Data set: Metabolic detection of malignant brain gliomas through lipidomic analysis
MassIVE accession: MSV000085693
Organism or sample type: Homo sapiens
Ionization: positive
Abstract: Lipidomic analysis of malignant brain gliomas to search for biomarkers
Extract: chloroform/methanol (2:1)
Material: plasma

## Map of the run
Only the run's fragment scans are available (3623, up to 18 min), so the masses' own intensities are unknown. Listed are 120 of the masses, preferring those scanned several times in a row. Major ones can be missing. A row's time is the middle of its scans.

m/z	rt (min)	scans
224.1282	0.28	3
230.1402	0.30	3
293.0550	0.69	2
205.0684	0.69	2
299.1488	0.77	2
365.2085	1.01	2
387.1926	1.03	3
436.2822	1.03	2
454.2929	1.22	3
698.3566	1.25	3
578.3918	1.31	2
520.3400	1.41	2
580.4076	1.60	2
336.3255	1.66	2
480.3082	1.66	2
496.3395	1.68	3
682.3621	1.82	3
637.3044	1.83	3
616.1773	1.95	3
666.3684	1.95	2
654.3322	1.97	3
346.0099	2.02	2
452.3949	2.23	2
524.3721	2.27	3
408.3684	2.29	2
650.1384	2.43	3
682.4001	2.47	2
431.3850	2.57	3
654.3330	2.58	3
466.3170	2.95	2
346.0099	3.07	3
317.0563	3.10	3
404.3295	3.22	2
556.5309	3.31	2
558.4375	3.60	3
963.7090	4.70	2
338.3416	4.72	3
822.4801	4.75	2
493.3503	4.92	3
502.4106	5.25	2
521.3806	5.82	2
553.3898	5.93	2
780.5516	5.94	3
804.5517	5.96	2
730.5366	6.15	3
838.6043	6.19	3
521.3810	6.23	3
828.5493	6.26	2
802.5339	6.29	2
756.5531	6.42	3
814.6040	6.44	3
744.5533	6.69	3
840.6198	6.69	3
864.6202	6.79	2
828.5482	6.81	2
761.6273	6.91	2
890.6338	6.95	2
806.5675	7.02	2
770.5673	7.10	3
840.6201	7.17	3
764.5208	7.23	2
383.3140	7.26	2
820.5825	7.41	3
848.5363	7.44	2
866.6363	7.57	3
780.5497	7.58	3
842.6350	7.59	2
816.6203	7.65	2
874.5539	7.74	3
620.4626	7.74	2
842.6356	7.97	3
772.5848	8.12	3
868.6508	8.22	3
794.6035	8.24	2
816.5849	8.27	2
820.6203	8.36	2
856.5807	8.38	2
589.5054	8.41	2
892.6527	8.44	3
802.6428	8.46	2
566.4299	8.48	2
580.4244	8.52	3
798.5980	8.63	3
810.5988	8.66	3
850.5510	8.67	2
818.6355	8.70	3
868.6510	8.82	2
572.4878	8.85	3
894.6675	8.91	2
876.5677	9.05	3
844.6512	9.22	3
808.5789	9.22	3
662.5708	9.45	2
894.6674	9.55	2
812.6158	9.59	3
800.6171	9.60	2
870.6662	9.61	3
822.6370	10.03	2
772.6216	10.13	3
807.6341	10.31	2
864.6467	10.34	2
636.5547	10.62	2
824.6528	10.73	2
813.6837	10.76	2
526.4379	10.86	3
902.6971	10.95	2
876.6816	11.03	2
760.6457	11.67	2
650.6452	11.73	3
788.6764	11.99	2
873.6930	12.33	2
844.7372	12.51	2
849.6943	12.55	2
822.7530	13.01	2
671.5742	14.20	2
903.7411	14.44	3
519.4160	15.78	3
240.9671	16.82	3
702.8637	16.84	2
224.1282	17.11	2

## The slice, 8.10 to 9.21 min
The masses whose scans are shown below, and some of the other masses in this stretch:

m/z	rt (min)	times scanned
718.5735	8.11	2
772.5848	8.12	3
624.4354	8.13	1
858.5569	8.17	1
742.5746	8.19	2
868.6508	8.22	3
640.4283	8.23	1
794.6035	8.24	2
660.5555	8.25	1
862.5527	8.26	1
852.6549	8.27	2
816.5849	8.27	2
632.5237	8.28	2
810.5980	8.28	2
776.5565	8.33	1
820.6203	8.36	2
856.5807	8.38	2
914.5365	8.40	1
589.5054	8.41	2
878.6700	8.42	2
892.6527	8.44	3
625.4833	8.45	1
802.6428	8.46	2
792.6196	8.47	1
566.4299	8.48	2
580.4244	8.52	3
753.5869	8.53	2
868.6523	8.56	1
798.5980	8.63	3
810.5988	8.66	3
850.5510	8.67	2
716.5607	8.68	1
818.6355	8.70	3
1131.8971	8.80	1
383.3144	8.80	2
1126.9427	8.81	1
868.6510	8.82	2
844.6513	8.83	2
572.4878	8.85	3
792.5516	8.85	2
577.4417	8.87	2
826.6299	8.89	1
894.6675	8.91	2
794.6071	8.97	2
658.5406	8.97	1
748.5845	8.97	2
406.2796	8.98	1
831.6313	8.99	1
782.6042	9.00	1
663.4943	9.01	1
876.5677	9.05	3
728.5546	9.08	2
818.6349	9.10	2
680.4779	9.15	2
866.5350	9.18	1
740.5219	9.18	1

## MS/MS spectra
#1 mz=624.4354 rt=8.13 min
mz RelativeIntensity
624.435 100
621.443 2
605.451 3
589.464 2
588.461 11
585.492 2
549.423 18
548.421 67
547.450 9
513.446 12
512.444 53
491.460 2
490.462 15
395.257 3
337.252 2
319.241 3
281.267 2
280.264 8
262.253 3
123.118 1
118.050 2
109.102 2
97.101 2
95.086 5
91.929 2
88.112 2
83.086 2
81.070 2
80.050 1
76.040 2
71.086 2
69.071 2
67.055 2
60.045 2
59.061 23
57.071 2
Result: Best ion formula, uncertain: C34H64ClNNaO5+.
Peaks:
  m/z 95.086 C7H11+
  m/z 395.257 C20H40ClO5+
  m/z 512.444 C32H59NNaO2+
  m/z 547.450 C32H64ClO4+ (C2NNaO lost)
  m/z 548.421 C32H60ClNNaO2+ (C2H4O3 lost)
  m/z 588.461 C34H63NNaO5+ (HCl lost)
  m/z 624.435 C34H64ClNNaO5+ precursor

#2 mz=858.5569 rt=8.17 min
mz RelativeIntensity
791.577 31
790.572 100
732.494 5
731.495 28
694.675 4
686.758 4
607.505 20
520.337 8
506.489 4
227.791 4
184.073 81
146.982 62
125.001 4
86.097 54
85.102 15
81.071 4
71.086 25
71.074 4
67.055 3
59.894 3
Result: Fragments with one fitting formula: 86.097 C5H12N+, 85.102 C6H13+, 71.086 C5H11+.

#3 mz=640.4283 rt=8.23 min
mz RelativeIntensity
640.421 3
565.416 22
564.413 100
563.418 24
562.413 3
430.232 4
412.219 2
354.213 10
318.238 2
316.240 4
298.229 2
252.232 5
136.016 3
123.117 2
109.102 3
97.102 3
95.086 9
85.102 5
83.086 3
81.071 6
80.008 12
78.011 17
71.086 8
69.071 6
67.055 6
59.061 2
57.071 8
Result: Fragments with one fitting formula: 95.086 C7H11+, 85.102 C6H13+, 81.071 C6H9+, 71.086 C5H11+, 69.071 C5H9+, 67.055 C5H7+, 57.071 C4H9+.

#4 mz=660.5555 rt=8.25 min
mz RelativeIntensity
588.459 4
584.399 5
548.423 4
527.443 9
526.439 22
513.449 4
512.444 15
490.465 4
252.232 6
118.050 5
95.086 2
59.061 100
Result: Best ion formula, uncertain: C41H74NO5+.

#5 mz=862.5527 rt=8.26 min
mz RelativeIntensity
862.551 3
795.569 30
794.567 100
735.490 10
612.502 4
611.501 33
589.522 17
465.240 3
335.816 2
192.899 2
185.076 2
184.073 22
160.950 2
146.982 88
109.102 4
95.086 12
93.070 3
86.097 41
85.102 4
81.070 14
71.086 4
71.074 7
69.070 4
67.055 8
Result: Fragments with one fitting formula: 95.086 C7H11+, 86.097 C5H12N+, 81.070 C6H9+, 67.055 C5H7+.

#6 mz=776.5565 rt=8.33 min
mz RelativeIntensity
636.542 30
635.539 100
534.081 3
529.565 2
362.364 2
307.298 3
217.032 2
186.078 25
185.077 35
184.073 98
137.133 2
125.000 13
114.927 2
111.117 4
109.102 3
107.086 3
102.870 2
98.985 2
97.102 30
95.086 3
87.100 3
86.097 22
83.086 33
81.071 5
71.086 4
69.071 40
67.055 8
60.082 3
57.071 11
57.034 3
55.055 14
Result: Best ion formula, uncertain: C45H79NO7P+. Likely class: Glycerophospholipids. A better scan would help confirm this.
Peaks:
  m/z 55.055 C4H7+
  m/z 57.071 C4H9+
  m/z 67.055 C5H7+
  m/z 69.071 C5H9+
  m/z 71.086 C5H11+
  m/z 81.071 C6H9+
  m/z 83.086 C6H11+
  m/z 86.097 C5H12N+
  m/z 97.102 C7H13+
  m/z 111.117 C8H15+
  m/z 125.000 C2H6O4P+
  m/z 184.073 C5H15NO4P+

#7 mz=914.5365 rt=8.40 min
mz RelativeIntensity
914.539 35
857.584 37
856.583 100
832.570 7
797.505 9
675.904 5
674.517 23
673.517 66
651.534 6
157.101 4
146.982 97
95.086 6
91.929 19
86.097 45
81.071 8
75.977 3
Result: Fragments with one fitting formula: 95.086 C7H11+, 86.097 C5H12N+, 81.071 C6H9+. Commonly read as 86.097 (leucine or isoleucine immonium), though other structures fit.

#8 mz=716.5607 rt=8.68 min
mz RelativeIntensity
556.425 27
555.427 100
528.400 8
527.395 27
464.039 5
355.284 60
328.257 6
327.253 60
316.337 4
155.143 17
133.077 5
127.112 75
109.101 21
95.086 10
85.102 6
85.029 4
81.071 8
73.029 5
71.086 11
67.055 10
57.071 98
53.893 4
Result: Best ion formula, uncertain: C40H79NO7P+. A better scan would help confirm this.
Peaks:
  m/z 57.071 C4H9+
  m/z 67.055 C5H7+
  m/z 71.086 C5H11+
  m/z 73.029 C3H5O2+
  m/z 81.071 C6H9+
  m/z 85.102 C6H13+
  m/z 95.086 C7H11+
  m/z 109.101 C8H13+
  m/z 127.112 C8H15O+
  m/z 155.143 C10H19O+
  m/z 327.253 C19H35O4+
  m/z 355.284 C21H39O4+

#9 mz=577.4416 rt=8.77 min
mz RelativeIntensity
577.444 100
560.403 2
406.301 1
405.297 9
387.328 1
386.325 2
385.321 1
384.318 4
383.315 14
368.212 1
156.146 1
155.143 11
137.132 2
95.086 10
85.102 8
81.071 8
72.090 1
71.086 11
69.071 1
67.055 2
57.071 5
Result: Best ion formula, uncertain: C33H62NaO6+.
Peaks:
  m/z 57.071 C4H9+
  m/z 67.055 C5H7+
  m/z 69.071 C5H9+
  m/z 71.086 C5H11+
  m/z 81.071 C6H9+
  m/z 85.102 C6H13+
  m/z 95.086 C7H11+
  m/z 137.132 C10H17+
  m/z 155.143 C10H19O+
  m/z 405.297 C23H42NaO4+
  m/z 577.444 C33H62NaO6+ precursor

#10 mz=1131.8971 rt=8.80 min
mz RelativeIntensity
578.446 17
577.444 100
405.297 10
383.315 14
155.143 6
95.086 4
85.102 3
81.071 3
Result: Best ion formula, uncertain: C66H124NaO12+. Much of the strong signal is not assigned to this ion.

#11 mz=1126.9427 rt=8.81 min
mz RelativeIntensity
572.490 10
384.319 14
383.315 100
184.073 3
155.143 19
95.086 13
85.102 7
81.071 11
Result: Best ion formula, uncertain: C66H128NO12+.
Peaks:
  m/z 81.071 C6H9+
  m/z 85.102 C6H13+
  m/z 95.086 C7H11+
  m/z 155.143 C10H19O+
  m/z 383.315 C23H43O4+

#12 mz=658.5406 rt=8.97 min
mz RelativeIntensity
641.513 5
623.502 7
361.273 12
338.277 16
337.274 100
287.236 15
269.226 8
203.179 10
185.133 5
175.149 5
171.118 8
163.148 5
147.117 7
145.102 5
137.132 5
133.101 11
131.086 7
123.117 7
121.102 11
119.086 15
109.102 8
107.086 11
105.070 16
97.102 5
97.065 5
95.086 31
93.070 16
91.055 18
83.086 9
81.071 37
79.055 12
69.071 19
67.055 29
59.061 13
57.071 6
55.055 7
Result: diacylglycerol; DG 18:2_20:4; C41H68O5; [M+NH4]+. Double-bond positions are not determined.
Peaks:
  m/z 55.055 C4H7+
  m/z 57.071 C4H9+
  m/z 67.055 C5H7+
  m/z 69.071 C5H9+
  m/z 79.055 C6H7+
  m/z 81.071 C6H9+
  m/z 83.086 C6H11+
  m/z 91.055 C7H7+
  m/z 93.070 C7H9+
  m/z 95.086 C7H11+
  m/z 97.065 C6H9O+
  m/z 97.102 C7H13+
  m/z 105.070 C8H9+
  m/z 107.086 C8H11+
  m/z 109.102 C8H13+
  m/z 119.086 C9H11+
  m/z 121.102 C9H13+
  m/z 123.117 C9H15+
  m/z 131.086 C10H11+
  m/z 133.101 C10H13+
  m/z 137.132 C10H17+
  m/z 145.102 C11H13+
  m/z 147.117 C11H15+
  m/z 171.118 C13H15+
  m/z 175.149 C13H19+
  m/z 185.133 C14H17+
  m/z 269.226 C20H29+
  m/z 337.274 C21H37O3+
  m/z 641.513 C41H69O5+ (NH3 lost)

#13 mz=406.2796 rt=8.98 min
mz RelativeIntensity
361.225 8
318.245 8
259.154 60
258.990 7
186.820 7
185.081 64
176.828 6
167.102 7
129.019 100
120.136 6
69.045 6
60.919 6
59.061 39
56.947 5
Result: Tentatively CCCCCCOC(=O)C(O)(CC(=O)OCCCC)CC(=O)OCCCC or a related isomer (C20H36O7, [M+NH4]+). Likely class: Carboxylic acids and derivatives.
Peaks:
  m/z 129.019 C5H5O4+
  m/z 185.081 C9H13O4+
  m/z 259.154 C13H23O5+
  m/z 361.225 C18H33O7+ (C2H7N lost)
Ranked candidates for C20H36O7 [M+NH4]+:
  CCCCCCOC(=O)C(O)(CC(=O)OCCCC)CC(=O)OCCCC: 0.05
  tributyl 2-ethoxypropane-1,2,3-tricarboxylate, CCCCOC(=O)CC(CC(=O)OCCCC)(OCC)C(=O)OCCCC: 0.05
  something else: 0.90

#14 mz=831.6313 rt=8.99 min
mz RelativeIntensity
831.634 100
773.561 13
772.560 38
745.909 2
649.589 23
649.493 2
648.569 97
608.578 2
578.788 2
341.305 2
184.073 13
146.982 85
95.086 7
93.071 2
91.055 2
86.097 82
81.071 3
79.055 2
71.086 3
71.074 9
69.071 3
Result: The ion is C47H89N2NaO6P+. Likely class: Sphingolipids.
Peaks:
  m/z 86.097 C5H12N+
  m/z 95.086 C7H11+
  m/z 146.982 C2H5NaO4P+
  m/z 831.634 C47H89N2NaO6P+ precursor

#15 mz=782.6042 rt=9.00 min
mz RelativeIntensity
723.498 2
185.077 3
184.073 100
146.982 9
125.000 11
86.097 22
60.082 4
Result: Best ion formula, uncertain: C45H85NO7P+.
Peaks:
  m/z 86.097 C5H12N+
  m/z 125.000 C2H6O4P+
  m/z 184.073 C5H15NO4P+

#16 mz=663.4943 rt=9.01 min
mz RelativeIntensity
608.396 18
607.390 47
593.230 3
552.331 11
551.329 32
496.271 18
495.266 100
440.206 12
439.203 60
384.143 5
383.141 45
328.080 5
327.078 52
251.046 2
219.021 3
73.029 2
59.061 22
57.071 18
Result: Elutes with scan 12, and together they fit one molecule, C41H68O5, as [M+NH4]+ there and [M+Na]+ here. The ion is then C41H68NaO5+.

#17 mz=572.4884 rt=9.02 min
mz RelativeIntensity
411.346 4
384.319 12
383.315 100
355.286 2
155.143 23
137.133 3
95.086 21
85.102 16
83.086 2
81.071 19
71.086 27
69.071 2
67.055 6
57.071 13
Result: triacylglycerol; TG 30:0; C33H62O6; [M+NH4]+.
Peaks:
  m/z 57.071 C4H9+
  m/z 67.055 C5H7+
  m/z 71.086 C5H11+
  m/z 81.071 C6H9+
  m/z 85.102 C6H13+
  m/z 95.086 C7H11+
  m/z 155.143 C10H19O+
  m/z 383.315 C23H43O4+

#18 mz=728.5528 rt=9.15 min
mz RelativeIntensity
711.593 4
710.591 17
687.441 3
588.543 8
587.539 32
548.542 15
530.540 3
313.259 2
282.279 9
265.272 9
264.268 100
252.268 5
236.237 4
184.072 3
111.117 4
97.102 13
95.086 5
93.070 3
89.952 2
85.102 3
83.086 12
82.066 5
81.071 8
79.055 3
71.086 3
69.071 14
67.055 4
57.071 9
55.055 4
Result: Fragments with one fitting formula: 97.102 C7H13+, 83.086 C6H11+, 81.071 C6H9+, 69.071 C5H9+, 57.071 C4H9+.

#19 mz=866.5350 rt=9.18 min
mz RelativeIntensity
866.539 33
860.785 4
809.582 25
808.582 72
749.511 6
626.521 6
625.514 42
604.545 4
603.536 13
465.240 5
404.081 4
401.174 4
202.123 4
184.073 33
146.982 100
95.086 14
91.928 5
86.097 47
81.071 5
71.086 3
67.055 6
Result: Fragments with one fitting formula: 95.086 C7H11+, 86.097 C5H12N+, 81.071 C6H9+, 67.055 C5H7+.

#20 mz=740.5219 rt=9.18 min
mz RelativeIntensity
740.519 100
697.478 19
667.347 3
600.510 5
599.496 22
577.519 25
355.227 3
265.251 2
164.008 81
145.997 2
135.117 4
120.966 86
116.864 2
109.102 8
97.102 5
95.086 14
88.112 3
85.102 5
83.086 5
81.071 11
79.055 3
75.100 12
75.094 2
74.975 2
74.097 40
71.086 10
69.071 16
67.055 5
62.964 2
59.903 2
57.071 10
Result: Best ion formula, uncertain: C39H76NNaO8P+. Likely class: Glycerophospholipids. A better scan would help confirm this.
Peaks:
  m/z 57.071 C4H9+
  m/z 67.055 C5H7+
  m/z 69.071 C5H9+
  m/z 71.086 C5H11+
  m/z 74.097 C4H12N+
  m/z 81.071 C6H9+
  m/z 83.086 C6H11+
  m/z 85.102 C6H13+
  m/z 95.086 C7H11+
  m/z 97.102 C7H13+
  m/z 109.102 C8H13+
  m/z 135.117 C10H15+
  m/z 164.008 C2H8NNaO4P+
  m/z 600.510 C33H72NNaO4P+
  m/z 697.478 C37H71NaO8P+ (C2H5N lost)
  m/z 740.519 C39H76NNaO8P+ precursor

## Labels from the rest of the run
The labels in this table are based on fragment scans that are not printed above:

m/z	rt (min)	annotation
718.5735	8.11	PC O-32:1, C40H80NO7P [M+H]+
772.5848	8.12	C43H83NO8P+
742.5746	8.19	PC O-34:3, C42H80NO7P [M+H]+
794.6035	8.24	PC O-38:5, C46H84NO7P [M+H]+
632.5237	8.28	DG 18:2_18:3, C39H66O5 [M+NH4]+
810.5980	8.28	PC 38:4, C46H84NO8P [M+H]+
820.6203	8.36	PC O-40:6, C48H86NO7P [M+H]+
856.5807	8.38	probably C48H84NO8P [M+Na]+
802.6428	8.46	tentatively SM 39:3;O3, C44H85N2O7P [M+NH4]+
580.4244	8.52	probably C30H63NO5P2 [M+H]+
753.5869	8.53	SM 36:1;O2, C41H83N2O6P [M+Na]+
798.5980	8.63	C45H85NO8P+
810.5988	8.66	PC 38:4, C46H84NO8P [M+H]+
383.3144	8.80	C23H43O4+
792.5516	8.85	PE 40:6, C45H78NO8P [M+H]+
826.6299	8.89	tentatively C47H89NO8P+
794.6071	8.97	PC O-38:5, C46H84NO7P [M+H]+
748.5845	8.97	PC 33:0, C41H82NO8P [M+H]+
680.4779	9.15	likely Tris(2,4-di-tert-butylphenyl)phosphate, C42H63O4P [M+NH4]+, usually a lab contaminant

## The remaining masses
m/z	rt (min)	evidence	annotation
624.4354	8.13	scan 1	tentatively C34H64ClNNaO5+
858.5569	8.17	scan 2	unlabelled
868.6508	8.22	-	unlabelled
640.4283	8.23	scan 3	unlabelled
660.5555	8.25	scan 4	tentatively C41H74NO5+
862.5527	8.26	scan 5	unlabelled
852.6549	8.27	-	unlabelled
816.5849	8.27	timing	probably [M+Na]+ of the molecule that gives 794.6035 (PC O-38:5)
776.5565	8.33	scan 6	tentatively C45H79NO7P+
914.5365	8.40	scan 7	unlabelled
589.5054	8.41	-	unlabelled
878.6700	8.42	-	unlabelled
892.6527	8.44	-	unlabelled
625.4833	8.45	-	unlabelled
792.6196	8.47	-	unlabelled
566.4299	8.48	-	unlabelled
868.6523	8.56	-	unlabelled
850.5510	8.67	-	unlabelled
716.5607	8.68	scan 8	tentatively C40H79NO7P+
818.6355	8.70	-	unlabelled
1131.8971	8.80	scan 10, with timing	probably [2M+Na]+ of the molecule that gives 572.4878 (TG 30:0)
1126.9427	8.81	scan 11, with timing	probably [2M+NH4]+ of the molecule that gives 572.4878 (TG 30:0)
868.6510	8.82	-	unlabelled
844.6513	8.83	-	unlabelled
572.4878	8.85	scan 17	TG 30:0, C33H62O6 [M+NH4]+
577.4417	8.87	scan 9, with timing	probably [M+Na]+ of the molecule that gives 572.4878 (TG 30:0)
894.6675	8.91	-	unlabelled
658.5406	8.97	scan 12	DG 18:2_20:4, C41H68O5 [M+NH4]+
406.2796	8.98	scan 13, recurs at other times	tentatively CCCCCCOC(=O)C(O)(CC(=O)OCCCC)CC(=O)OCCCC or an isomer, C20H36O7 [M+NH4]+, usually a lab contaminant (perhaps background, or a peak's tail)
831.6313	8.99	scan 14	C47H89N2NaO6P+
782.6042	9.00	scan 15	tentatively C45H85NO7P+
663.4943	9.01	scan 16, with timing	probably [M+Na]+ of the molecule that gives 658.5406 (DG 18:2_20:4)
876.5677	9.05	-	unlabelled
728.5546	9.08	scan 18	unlabelled
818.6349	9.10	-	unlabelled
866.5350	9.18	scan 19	unlabelled
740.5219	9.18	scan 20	tentatively C39H76NNaO8P+

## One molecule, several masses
- At 8.24 min, 2 masses probably come from one molecule, PC O-38:5 (C46H84NO7P): 794.6035 [M+H]+ and 816.5849 [M+Na]+.
- At 8.85 min, 4 masses probably come from one molecule, TG 30:0 (C33H62O6): 572.4878 [M+NH4]+, 577.4417 [M+Na]+, 1131.8971 [2M+Na]+ and 1126.9427 [2M+NH4]+.
- At 8.97 min, 2 masses probably come from one molecule, DG 18:2_20:4 (C41H68O5): 658.5406 [M+NH4]+ and 663.4943 [M+Na]+.